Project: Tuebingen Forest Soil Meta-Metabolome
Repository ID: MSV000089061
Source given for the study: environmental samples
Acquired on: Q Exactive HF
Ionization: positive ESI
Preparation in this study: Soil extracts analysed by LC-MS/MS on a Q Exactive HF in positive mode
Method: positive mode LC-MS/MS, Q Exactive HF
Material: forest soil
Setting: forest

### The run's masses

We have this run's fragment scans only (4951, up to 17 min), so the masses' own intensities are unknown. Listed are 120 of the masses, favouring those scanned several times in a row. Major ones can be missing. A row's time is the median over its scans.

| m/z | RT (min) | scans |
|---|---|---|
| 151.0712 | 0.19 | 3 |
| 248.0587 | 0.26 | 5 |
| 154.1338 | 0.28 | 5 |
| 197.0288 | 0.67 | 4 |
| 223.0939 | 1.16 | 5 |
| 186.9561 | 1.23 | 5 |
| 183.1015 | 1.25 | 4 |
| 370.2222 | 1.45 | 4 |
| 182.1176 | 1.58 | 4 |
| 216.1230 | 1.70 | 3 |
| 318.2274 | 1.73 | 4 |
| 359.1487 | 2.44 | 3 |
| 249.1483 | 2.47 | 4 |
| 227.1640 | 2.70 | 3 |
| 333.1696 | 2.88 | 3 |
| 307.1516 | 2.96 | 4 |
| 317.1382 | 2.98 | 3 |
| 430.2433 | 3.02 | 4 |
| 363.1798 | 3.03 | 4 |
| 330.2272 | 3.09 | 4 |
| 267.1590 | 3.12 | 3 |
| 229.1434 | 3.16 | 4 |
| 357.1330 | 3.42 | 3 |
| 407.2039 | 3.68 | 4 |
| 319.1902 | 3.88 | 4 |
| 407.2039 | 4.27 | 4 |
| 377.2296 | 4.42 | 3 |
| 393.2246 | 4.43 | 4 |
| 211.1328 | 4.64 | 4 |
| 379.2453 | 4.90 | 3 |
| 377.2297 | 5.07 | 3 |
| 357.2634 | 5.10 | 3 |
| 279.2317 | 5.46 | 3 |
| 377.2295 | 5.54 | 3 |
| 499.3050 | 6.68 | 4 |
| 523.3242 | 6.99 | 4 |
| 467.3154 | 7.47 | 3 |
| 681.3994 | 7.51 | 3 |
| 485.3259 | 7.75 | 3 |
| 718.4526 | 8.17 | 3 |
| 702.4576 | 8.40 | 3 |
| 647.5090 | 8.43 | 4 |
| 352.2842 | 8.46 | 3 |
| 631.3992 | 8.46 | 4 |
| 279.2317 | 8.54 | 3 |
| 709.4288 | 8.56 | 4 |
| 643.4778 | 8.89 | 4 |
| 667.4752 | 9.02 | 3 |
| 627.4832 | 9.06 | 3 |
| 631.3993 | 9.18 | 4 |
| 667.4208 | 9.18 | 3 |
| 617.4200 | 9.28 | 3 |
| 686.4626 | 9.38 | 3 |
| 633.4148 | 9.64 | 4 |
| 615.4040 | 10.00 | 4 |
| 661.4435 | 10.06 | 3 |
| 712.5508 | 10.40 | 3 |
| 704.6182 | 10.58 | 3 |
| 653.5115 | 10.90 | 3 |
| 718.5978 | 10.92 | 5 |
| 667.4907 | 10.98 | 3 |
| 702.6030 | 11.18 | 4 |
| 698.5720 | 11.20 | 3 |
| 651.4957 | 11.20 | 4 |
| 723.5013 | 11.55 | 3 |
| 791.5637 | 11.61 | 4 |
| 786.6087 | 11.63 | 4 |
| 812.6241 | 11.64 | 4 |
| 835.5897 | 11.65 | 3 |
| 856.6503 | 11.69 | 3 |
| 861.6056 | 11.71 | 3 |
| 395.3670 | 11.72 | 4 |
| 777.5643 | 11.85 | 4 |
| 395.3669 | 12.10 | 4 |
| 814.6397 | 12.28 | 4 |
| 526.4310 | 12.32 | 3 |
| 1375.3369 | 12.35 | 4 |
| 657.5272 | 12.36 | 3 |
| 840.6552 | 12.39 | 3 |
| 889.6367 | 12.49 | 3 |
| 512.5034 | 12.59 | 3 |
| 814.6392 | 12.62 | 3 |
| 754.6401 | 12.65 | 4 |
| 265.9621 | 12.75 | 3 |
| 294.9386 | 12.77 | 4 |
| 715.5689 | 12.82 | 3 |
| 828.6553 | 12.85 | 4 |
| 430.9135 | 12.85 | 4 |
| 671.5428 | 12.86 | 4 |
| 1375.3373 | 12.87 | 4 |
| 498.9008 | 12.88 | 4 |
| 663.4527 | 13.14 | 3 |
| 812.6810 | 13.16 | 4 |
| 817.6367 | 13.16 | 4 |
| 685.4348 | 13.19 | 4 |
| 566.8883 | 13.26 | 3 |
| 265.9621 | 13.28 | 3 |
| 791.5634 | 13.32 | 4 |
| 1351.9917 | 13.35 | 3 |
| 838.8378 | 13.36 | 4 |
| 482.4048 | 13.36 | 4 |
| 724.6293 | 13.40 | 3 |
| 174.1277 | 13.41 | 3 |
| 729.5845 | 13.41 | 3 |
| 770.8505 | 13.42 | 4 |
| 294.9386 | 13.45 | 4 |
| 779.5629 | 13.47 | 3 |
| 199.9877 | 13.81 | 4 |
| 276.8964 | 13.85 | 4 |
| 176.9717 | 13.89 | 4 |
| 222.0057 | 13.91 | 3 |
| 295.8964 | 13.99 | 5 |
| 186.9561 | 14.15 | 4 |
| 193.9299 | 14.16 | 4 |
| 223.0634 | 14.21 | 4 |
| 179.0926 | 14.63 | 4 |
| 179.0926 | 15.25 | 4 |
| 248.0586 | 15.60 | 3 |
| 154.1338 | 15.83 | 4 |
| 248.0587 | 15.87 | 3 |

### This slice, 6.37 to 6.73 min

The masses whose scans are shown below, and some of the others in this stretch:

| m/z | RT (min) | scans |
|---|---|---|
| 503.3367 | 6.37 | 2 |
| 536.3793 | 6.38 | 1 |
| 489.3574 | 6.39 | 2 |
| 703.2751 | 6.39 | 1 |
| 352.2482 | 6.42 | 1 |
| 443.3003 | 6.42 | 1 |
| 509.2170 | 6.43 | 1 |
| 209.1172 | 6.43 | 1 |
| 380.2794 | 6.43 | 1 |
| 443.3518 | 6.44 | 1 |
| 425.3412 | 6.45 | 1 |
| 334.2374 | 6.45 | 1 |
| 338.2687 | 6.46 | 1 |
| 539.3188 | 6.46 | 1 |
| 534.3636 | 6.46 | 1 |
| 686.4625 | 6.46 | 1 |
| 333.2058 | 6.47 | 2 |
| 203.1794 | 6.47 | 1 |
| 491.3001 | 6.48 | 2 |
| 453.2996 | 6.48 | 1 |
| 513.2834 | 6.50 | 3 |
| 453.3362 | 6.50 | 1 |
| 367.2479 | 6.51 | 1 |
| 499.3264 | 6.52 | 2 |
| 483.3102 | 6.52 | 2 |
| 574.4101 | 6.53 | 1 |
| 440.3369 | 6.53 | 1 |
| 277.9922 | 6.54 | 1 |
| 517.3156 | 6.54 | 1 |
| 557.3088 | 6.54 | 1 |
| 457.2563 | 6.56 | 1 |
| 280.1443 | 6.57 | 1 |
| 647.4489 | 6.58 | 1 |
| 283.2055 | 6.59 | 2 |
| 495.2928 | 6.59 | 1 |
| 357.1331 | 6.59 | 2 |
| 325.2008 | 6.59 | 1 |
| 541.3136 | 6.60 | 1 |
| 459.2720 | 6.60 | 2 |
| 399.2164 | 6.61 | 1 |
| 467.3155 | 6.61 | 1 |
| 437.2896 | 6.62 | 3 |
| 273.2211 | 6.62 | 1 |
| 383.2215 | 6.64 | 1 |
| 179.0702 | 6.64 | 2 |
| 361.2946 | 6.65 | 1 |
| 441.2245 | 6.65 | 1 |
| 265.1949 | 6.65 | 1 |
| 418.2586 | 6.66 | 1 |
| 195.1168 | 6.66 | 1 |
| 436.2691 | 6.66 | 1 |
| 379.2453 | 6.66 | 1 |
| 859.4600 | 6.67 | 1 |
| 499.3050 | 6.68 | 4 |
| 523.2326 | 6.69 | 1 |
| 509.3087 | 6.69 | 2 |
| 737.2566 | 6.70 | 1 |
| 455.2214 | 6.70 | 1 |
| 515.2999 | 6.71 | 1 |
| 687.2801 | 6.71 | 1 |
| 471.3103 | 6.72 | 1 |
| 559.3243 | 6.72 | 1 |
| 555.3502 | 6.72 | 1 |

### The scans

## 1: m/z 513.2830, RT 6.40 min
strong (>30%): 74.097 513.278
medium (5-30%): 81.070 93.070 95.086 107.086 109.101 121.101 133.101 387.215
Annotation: Fragments with one fitting formula: 109.101 C8H13+, 107.086 C8H11+, 95.086 C7H11+, 93.070 C7H9+, 81.070 C6H9+. Formula: undetermined. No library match.

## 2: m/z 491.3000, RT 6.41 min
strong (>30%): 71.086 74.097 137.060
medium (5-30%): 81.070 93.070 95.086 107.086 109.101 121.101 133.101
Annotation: Fragments with one fitting formula: 137.060 C8H9O2+, 109.101 C8H13+, 107.086 C8H11+, 95.086 C7H11+, 93.070 C7H9+. Formula: undetermined. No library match.

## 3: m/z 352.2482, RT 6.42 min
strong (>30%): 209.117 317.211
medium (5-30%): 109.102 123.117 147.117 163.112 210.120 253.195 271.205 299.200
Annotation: Ion C20H34NO4+, likely [M+NH4]+ of C20H30O4; structure open.
Peaks:
  109.102 = C8H13+
  163.112 = C11H15O+
  209.117 = C12H17O3+
  253.195 = C19H25+
  299.200 = C20H27O2+
  317.211 = C20H29O3+

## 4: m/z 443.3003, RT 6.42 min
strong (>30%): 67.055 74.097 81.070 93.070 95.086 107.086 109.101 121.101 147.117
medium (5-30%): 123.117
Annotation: Fragments with one fitting formula: 109.101 C8H13+, 107.086 C8H11+, 95.086 C7H11+, 93.070 C7H9+, 81.070 C6H9+. Formula: undetermined. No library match.

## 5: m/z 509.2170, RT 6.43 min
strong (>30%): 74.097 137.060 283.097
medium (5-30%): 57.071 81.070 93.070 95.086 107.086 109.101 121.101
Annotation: Fragments with one fitting formula: 137.060 C8H9O2+, 109.101 C8H13+, 107.086 C8H11+, 95.086 C7H11+, 93.070 C7H9+, 81.070 C6H9+. Formula: undetermined. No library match.

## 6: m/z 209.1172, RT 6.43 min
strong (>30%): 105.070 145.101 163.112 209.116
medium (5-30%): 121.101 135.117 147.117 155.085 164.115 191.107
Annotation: Ion formula C12H17O3+; adduct and structure open.
Peaks:
  105.070 = C8H9+
  155.085 = C12H11+
  163.112 = C11H15O+
  191.107 = C12H15O2+
  209.116 = C12H17O3+ (precursor)

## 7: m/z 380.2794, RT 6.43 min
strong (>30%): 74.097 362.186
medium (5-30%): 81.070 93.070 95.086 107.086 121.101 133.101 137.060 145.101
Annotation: Ion formula C22H38NO4+; adduct and structure open.
Peaks:
  81.070 = C6H9+
  93.070 = C7H9+
  95.086 = C7H11+
  107.086 = C8H11+
  137.060 = C8H9O2+

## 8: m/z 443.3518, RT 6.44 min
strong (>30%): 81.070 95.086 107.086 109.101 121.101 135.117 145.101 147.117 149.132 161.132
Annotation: Ion C29H47O3+, likely [M+H]+ of C29H46O3; structure open.
Peaks:
  81.070 = C6H9+
  95.086 = C7H11+
  107.086 = C8H11+
  109.101 = C8H13+
  149.132 = C11H17+
  161.132 = C12H17+
Chance of each structure for C29H46O3 [M+H]+:
  C=C(C)C1CCC2(C)CCC3(C)C(CCC4C5(C)C(O)OC(=O)C(C)(C)C5CCC43C)C12: 8%
  CC1(C)CCC23CCC4C5(C)CCC6C(C)(C)C(O)CCC6(C)C5CCC4(OC2=O)C3C1: 3%
  none of these: 89%

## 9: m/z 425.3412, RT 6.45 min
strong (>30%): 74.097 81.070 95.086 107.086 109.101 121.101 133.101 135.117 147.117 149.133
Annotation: Elutes with scan 8, and together they fit one molecule, C29H46O3, as [M+H]+ there and [M+H-H2O]+ here. So this ion is probably C29H45O2+.
Peaks:
  81.070 = C6H9+
  95.086 = C7H11+
  107.086 = C8H11+
  109.101 = C8H13+
  149.133 = C11H17+

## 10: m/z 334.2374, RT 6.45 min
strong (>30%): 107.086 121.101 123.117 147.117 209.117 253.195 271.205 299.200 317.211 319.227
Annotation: Ion formula C20H32NO3+; adduct and structure open.
Peaks:
  107.086 = C8H11+
  209.117 = C12H17O3+
  253.195 = C19H25+
  271.205 = C19H27O+
  299.200 = C20H27O2+
  317.211 = C20H29O3+

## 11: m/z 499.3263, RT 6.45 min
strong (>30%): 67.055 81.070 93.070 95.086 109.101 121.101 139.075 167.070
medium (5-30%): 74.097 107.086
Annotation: Ion C27H47O8+, likely [M+H]+ of C27H46O8; structure open.
Peaks:
  67.055 = C5H7+
  81.070 = C6H9+
  93.070 = C7H9+
  95.086 = C7H11+
  107.086 = C8H11+
  109.101 = C8H13+
  139.075 = C8H11O2+
  167.070 = C9H11O3+

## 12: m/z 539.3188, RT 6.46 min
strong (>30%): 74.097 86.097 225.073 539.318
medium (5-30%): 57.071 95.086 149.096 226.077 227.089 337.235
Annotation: Fragments with one fitting formula: 95.086 C7H11+, 86.097 C5H12N+. Often a marker: 86.097 (leucine or isoleucine immonium); isomers are possible. Formula: undetermined. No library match.

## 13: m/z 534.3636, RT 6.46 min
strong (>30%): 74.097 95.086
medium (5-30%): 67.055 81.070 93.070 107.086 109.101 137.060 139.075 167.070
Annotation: Fragments with one fitting formula: 167.070 C9H11O3+, 109.101 C8H13+, 107.086 C8H11+, 95.086 C7H11+, 93.070 C7H9+, 81.070 C6H9+. Formula: undetermined. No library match.

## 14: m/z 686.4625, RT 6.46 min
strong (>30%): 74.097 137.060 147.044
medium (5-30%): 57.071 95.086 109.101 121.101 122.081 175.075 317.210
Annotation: Fragments with one fitting formula: 122.081 C4H12NO3+, 109.101 C8H13+, 95.086 C7H11+. Formula: undetermined. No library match.

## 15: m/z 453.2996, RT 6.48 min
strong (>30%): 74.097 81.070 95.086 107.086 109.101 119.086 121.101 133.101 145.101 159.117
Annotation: Ion formula probably C29H41O4+.
Peaks:
  81.070 = C6H9+
  95.086 = C7H11+
  107.086 = C8H11+
  109.101 = C8H13+
  119.086 = C9H11+

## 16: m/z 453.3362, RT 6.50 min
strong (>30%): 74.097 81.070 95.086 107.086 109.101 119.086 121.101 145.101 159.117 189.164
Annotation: Ion formula C30H45O3+; adduct and structure open.
Peaks:
  81.070 = C6H9+
  95.086 = C7H11+
  107.086 = C8H11+
  109.101 = C8H13+
  119.086 = C9H11+
  189.164 = C14H21+

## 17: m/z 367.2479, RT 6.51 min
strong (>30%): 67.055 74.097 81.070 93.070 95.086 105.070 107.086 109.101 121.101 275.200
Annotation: Ion C21H35O5+, likely [M+H]+ of C21H34O5; structure open.
Peaks:
  67.055 = C5H7+
  81.070 = C6H9+
  93.070 = C7H9+
  95.086 = C7H11+
  105.070 = C8H9+
  107.086 = C8H11+
  109.101 = C8H13+

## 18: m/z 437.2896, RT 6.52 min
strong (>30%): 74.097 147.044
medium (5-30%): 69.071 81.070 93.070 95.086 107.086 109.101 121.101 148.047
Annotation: Ion C25H41O6+, likely [M+H]+ of C25H40O6; structure open.
Peaks:
  69.071 = C5H9+
  81.070 = C6H9+
  93.070 = C7H9+
  95.086 = C7H11+
  107.086 = C8H11+
  109.101 = C8H13+
  147.044 = C9H7O2+

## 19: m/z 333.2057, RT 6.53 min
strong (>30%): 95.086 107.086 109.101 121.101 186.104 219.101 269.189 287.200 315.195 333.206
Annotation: Ion C20H29O4+, likely [M+H]+ of C20H28O4; structure open.
Peaks:
  95.086 = C7H11+
  107.086 = C8H11+
  109.101 = C8H13+
  186.104 = C13H14O+•
  219.101 = C13H15O3+
  269.189 = C19H25O+
  287.200 = C19H27O2+
  315.195 = C20H27O3+
  333.206 = C20H29O4+ (precursor)
Chance of each structure for C20H28O4 [M+H]+:
  CC(C)(O)c1ccc2c(c1)C(O)CC1C(C)(C(=O)O)CCCC21C: 22%
  none of these: 78%

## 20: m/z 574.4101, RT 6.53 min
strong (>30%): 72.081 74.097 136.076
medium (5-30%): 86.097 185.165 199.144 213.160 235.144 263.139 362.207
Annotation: Fragments with one fitting formula: 136.076 C8H10NO+, 86.097 C5H12N+, 74.097 C4H12N+, 72.081 C4H10N+. Often a marker: 136.076 (tyrosine immonium), 86.097 (leucine or isoleucine immonium); isomers are possible. Formula: undetermined. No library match.

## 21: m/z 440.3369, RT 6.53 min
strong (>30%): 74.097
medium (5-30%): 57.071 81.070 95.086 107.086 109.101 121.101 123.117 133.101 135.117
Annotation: Ion formula C25H46NO5+; adduct and structure open.
Peaks:
  57.071 = C4H9+
  81.070 = C6H9+
  95.086 = C7H11+
  107.086 = C8H11+
  109.101 = C8H13+

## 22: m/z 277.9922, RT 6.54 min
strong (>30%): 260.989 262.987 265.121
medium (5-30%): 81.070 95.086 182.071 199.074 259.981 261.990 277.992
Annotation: Ion C11H9BrN3O+, likely [M+H]+ of C11H8BrN3O; structure open.

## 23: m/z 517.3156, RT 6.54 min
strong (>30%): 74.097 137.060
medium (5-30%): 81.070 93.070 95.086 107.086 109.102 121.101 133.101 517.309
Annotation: Ion formula probably C30H45O7+.
Peaks:
  81.070 = C6H9+
  93.070 = C7H9+
  95.086 = C7H11+
  107.086 = C8H11+
  109.102 = C8H13+
  137.060 = C8H9O2+

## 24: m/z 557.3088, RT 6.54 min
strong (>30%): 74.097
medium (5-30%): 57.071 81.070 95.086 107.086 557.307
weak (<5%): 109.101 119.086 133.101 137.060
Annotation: Fragments with one fitting formula: 107.086 C8H11+, 95.086 C7H11+, 81.070 C6H9+, 74.097 C4H12N+. Formula: undetermined. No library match.

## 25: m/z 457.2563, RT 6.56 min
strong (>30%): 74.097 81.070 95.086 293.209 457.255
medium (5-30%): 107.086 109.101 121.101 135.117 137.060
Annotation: Ion C25H38NaO6+, likely [M+Na]+ of C25H38O6; structure open.
Peaks:
  81.070 = C6H9+
  95.086 = C7H11+
  107.086 = C8H11+
  109.101 = C8H13+
  137.060 = C8H9O2+
  293.209 = C16H30NaO3+
  457.255 = C25H38NaO6+ (precursor)

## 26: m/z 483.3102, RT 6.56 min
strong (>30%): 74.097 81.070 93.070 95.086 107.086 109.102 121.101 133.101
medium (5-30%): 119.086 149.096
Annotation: Ion formula probably C30H43O5+. Another ion of the same compound would help confirm this.
Peaks:
  81.070 = C6H9+
  93.070 = C7H9+
  95.086 = C7H11+
  107.086 = C8H11+
  109.102 = C8H13+
  119.086 = C9H11+

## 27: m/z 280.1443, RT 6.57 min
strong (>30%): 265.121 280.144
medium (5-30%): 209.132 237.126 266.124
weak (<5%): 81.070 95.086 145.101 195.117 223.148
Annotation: [M+H]+ of C17H17N3O; best candidate, uncertain: Verubulin, COc1ccc(N(C)c2nc(C)nc3ccccc23)cc1.
Peaks:
  81.070 = C6H9+
  95.086 = C7H11+
  195.117 = C15H15+
  209.132 = C16H17+
  237.126 = C15H15N3+•
  265.121 = C16H15N3O+•
  280.144 = C17H18N3O+ (precursor)
Chance of each structure for C17H17N3O [M+H]+:
  Verubulin, COc1ccc(N(C)c2nc(C)nc3ccccc23)cc1: 58%
  none of these: 42%

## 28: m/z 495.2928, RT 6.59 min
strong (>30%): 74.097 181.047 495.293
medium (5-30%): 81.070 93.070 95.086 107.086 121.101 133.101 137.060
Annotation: Fragments with one fitting formula: 107.086 C8H11+, 95.086 C7H11+, 93.070 C7H9+, 74.097 C4H12N+. Formula: undetermined. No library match.

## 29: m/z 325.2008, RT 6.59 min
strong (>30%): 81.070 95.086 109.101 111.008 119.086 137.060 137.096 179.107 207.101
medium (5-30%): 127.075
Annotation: Ion formula C18H29O5+; adduct and structure open.
Peaks:
  81.070 = C6H9+
  95.086 = C7H11+
  109.101 = C8H13+
  111.008 = C5H3O3+
  119.086 = C9H11+
  127.075 = C7H11O2+
  137.060 = C8H9O2+
  137.096 = C9H13O+
  179.107 = C11H15O2+
  207.101 = C12H15O3+

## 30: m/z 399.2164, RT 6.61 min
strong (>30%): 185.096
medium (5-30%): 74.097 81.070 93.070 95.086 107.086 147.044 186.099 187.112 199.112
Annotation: Ion formula C24H31O5+; adduct and structure open.
Peaks:
  81.070 = C6H9+
  93.070 = C7H9+
  95.086 = C7H11+
  107.086 = C8H11+
  147.044 = C9H7O2+
  185.096 = C13H13O+
  187.112 = C13H15O+
  199.112 = C14H15O+
Chance of each structure:
  C=C(C)c1ccc2c(c1)C(=O)CC1C(C)(COC(=O)CCC(=O)O)CCCC21C as [M+H]+ (in silico): 11%
  Abiesadine r, CC(C)(O)c1ccc2c(c1)C(=O)CC1C(C)(COC(=O)CCC(=O)O)CCCC21C as [M+H-H2O]+: 10%
  CC(=O)c1ccc2c(c1)C=CC1C(C)(CCOC(=O)CCC(=O)O)CCCC21C as [M+H]+ (in silico): 3%
  none of these: 76%

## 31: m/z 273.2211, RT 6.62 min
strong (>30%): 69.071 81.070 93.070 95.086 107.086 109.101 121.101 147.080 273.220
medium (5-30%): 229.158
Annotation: Ion formula C19H29O+; adduct and structure open. May be an in-source fragment.
Peaks:
  69.071 = C5H9+
  81.070 = C6H9+
  93.070 = C7H9+
  95.086 = C7H11+
  107.086 = C8H11+
  109.101 = C8H13+
  147.080 = C10H11O+
  229.158 = C16H21O+
  273.220 = C19H29O+ (precursor)

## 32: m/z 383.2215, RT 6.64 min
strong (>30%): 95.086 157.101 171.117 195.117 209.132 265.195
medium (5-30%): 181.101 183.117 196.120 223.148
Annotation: Ion formula C24H31O4+; adduct and structure open.
Peaks:
  95.086 = C7H11+
  181.101 = C14H13+
  183.117 = C14H15+
  195.117 = C15H15+
  209.132 = C16H17+
  223.148 = C17H19+
  265.195 = C20H25+

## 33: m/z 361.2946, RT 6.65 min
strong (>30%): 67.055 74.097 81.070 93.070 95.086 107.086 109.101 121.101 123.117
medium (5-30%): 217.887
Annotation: Ion C20H41O5+, likely [M+H]+ of C20H40O5; structure open. Class: Prenol lipids.
Peaks:
  67.055 = C5H7+
  81.070 = C6H9+
  93.070 = C7H9+
  95.086 = C7H11+
  107.086 = C8H11+
  109.101 = C8H13+

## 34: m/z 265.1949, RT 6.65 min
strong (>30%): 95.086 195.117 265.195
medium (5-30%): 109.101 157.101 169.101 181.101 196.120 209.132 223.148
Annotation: Ion formula C20H25+; adduct and structure open.
Peaks:
  95.086 = C7H11+
  109.101 = C8H13+
  169.101 = C13H13+
  181.101 = C14H13+
  195.117 = C15H15+
  209.132 = C16H17+
  223.148 = C17H19+
  265.195 = C20H25+ (precursor)
Chance of each structure for C20H28O2 [M+H-2H2O]+:
  C=C(C)c1ccc2c(c1)C(O)CC1C(C)(CO)CCCC21C: 13%
  none of these: 87%

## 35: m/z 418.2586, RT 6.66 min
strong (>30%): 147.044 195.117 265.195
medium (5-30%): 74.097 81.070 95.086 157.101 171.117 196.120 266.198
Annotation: Ion C24H36NO5+, likely [M+NH4]+ of C24H32O5; structure open.
Peaks:
  81.070 = C6H9+
  95.086 = C7H11+
  147.044 = C9H7O2+
  195.117 = C15H15+
  265.195 = C20H25+
Chance of each structure for C24H32O5 [M+NH4]+:
  C=C(C)c1ccc2c(c1)C(O)CC1C(C)(COC(=O)CCC(=O)O)CCCC21C (in silico): 12%
  CC(C)(O)c1ccc2c(c1)C=CC1C(C)(COC(=O)CCC(=O)O)CCCC21C (in silico): 9%
  none of these: 79%

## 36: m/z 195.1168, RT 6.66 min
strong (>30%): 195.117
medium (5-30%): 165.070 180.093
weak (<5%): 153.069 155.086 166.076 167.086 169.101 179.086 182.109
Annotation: Ion formula probably C15H15+. May be an in-source fragment.
Peaks:
  153.069 = C12H9+
  155.086 = C12H11+
  165.070 = C13H9+
  167.086 = C13H11+
  169.101 = C13H13+
  179.086 = C14H11+
  180.093 = C14H12+•
  182.109 = C14H14+•
  195.117 = C15H15+ (precursor)

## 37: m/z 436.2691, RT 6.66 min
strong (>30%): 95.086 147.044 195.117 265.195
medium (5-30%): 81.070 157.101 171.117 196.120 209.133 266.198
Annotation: Tentatively Abiesadine l, CC(C)(O)c1ccc2c(c1)C(O)CC1C(C)(COC(=O)CCC(=O)O)CCCC21C or a related isomer (C24H34O6, [M+NH4]+). Class: Prenol lipids.
Peaks:
  81.070 = C6H9+
  95.086 = C7H11+
  147.044 = C9H7O2+
  195.117 = C15H15+
  209.133 = C16H17+

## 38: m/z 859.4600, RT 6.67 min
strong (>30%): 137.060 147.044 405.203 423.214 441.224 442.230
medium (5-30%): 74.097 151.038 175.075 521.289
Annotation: Comes out with scan 37, and together they fit one molecule, C24H34O6, as [M+NH4]+ there and [2M+Na]+ here. That would make the ion C48H68NaO12+.
Peaks:
  137.060 = C8H9O2+
  147.044 = C9H7O2+
  151.038 = C8H7O3+
  175.075 = C11H11O2+
  405.203 = C24H30NaO4+
  423.214 = C24H32NaO5+
  521.289 = C30H42NaO6+

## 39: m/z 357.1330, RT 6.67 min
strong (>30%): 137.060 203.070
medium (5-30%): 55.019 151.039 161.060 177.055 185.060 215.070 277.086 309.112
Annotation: Ion formula C20H21O6+; adduct and structure open.
Peaks:
  55.019 = C3H3O+
  137.060 = C8H9O2+
  151.039 = C8H7O3+
  161.060 = C10H9O2+
  177.055 = C10H9O3+
  185.060 = C12H9O2+
  203.070 = C12H11O3+
  215.070 = C13H11O3+
  277.086 = C18H13O3+
  309.112 = C19H17O4+
Chance of each structure:
  Balanophonin, COc1cc(C2Oc3c(OC)cc(C=CC=O)cc3C2CO)ccc1O as [M+H]+: 17%
  Erythro-Guaiacylglycerol-beta-coniferyl aldehyde ether, COc1cc(C(O)C(CO)Oc2ccc(C=CC=O)cc2OC)ccc1O as [M+H-H2O]+: 4%
  Pluviatilol, COc1cc(C2OCC3C(c4ccc5c(c4)OCO5)OCC23)ccc1O as [M+H]+: 3%
  none of these: 76%

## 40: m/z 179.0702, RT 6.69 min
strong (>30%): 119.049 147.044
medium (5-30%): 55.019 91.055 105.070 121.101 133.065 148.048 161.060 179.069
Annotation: Formula C10H10O3, ion [M+H]+. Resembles Coniferyl aldehyde (COc1cc(C=CC=O)ccc1O) but not peak for peak; possibly an isomer.
Peaks:
  55.019 = C3H3O+
  91.055 = C7H7+
  105.070 = C8H9+
  119.049 = C8H7O+
  133.065 = C9H9O+
  147.044 = C9H7O2+
  161.060 = C10H9O2+
  179.069 = C10H11O3+ (precursor)

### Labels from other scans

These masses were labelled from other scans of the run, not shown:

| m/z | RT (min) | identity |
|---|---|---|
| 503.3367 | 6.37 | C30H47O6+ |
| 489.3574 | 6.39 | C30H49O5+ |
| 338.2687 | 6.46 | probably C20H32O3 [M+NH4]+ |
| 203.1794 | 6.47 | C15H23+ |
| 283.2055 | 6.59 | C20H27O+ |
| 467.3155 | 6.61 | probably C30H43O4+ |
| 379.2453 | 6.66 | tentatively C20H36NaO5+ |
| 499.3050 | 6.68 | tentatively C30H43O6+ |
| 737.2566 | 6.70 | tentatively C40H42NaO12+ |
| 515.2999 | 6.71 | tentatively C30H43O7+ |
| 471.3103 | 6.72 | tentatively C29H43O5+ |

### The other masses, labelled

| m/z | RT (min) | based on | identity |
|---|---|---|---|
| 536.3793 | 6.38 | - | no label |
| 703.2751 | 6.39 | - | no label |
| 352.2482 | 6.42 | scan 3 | probably C20H30O4 [M+NH4]+ |
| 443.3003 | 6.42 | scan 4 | no label |
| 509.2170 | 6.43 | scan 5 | no label |
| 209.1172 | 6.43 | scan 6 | C12H17O3+ |
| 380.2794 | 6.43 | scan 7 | C22H38NO4+ |
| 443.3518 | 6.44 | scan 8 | probably C29H46O3 [M+H]+ |
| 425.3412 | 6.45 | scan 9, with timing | probably [M+H-H2O]+ of the molecule that gives 443.3518 (C29H46O3) |
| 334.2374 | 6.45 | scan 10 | C20H32NO3+ |
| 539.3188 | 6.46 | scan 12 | no label |
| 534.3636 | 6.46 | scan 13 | no label |
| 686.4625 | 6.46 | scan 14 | no label |
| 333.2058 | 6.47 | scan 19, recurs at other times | probably C20H28O4 [M+H]+ (perhaps background, or a peak's tail) |
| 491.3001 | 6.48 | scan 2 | no label |
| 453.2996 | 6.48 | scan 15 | tentatively C29H41O4+ |
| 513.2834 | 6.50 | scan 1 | no label |
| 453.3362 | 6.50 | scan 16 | C30H45O3+ |
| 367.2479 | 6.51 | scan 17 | probably C21H34O5 [M+H]+ |
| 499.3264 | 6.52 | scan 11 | probably C27H46O8 [M+H]+ |
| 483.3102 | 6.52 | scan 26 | tentatively C30H43O5+ |
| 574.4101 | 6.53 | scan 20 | no label |
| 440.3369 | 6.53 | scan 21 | C25H46NO5+ |
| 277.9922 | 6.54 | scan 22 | probably C11H8BrN3O [M+H]+ |
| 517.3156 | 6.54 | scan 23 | tentatively C30H45O7+ |
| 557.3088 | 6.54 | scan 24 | no label |
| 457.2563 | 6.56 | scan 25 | probably C25H38O6 [M+Na]+ |
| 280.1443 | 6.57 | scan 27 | tentatively Verubulin, C17H17N3O [M+H]+ |
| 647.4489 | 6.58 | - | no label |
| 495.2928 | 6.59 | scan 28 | no label |
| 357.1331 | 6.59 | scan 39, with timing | probably [2M+H]+ of the molecule that gives 179.0702 (tentatively Coniferyl aldehyde or an isomer) |
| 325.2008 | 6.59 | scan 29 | C18H29O5+ |
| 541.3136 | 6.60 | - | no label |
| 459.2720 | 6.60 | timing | probably [M+Na]+ of the molecule that gives 437.2896 (C25H40O6) |
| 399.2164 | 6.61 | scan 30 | C24H31O5+ |
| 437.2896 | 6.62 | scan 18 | probably C25H40O6 [M+H]+ |
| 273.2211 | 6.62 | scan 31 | C19H29O+ |
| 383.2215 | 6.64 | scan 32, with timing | probably [M+H-2H2O]+ of the molecule that gives 436.2691 (tentatively Abiesadine l or an isomer) |
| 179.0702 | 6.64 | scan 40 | tentatively Coniferyl aldehyde or an isomer, C10H10O3 [M+H]+ |
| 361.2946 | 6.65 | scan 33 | probably C20H40O5 [M+H]+ |
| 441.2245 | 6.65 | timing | probably [M+Na]+ of the molecule that gives 436.2691 (tentatively Abiesadine l or an isomer) |
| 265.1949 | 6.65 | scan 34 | C20H25+ |
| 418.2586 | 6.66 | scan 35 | probably C24H32O5 [M+NH4]+ |
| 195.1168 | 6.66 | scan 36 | tentatively C15H15+ |
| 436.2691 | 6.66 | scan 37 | tentatively Abiesadine l or an isomer, C24H34O6 [M+NH4]+ |
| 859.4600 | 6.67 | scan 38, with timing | probably [2M+Na]+ of the molecule that gives 436.2691 (tentatively Abiesadine l or an isomer) |
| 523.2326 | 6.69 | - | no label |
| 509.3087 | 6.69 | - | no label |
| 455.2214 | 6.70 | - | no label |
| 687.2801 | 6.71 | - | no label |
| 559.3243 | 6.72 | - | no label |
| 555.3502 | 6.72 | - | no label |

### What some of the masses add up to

- At 6.44 min, 2 masses probably come from one molecule, C29H46O3: 443.3518 [M+H]+ and 425.3412 [M+H-H2O]+.
- At 6.62 min, 2 masses probably come from one molecule, C25H40O6: 437.2896 [M+H]+ and 459.2720 [M+Na]+.
- At 6.64 min, 2 masses probably come from one molecule, tentatively Coniferyl aldehyde or an isomer (C10H10O3): 179.0702 [M+H]+ and 357.1331 [2M+H]+.
- At 6.66 min, 4 masses probably come from one molecule, tentatively Abiesadine l or an isomer (C24H34O6): 436.2691 [M+NH4]+, 441.2245 [M+Na]+, 383.2215 [M+H-2H2O]+ and 859.4600 [2M+Na]+.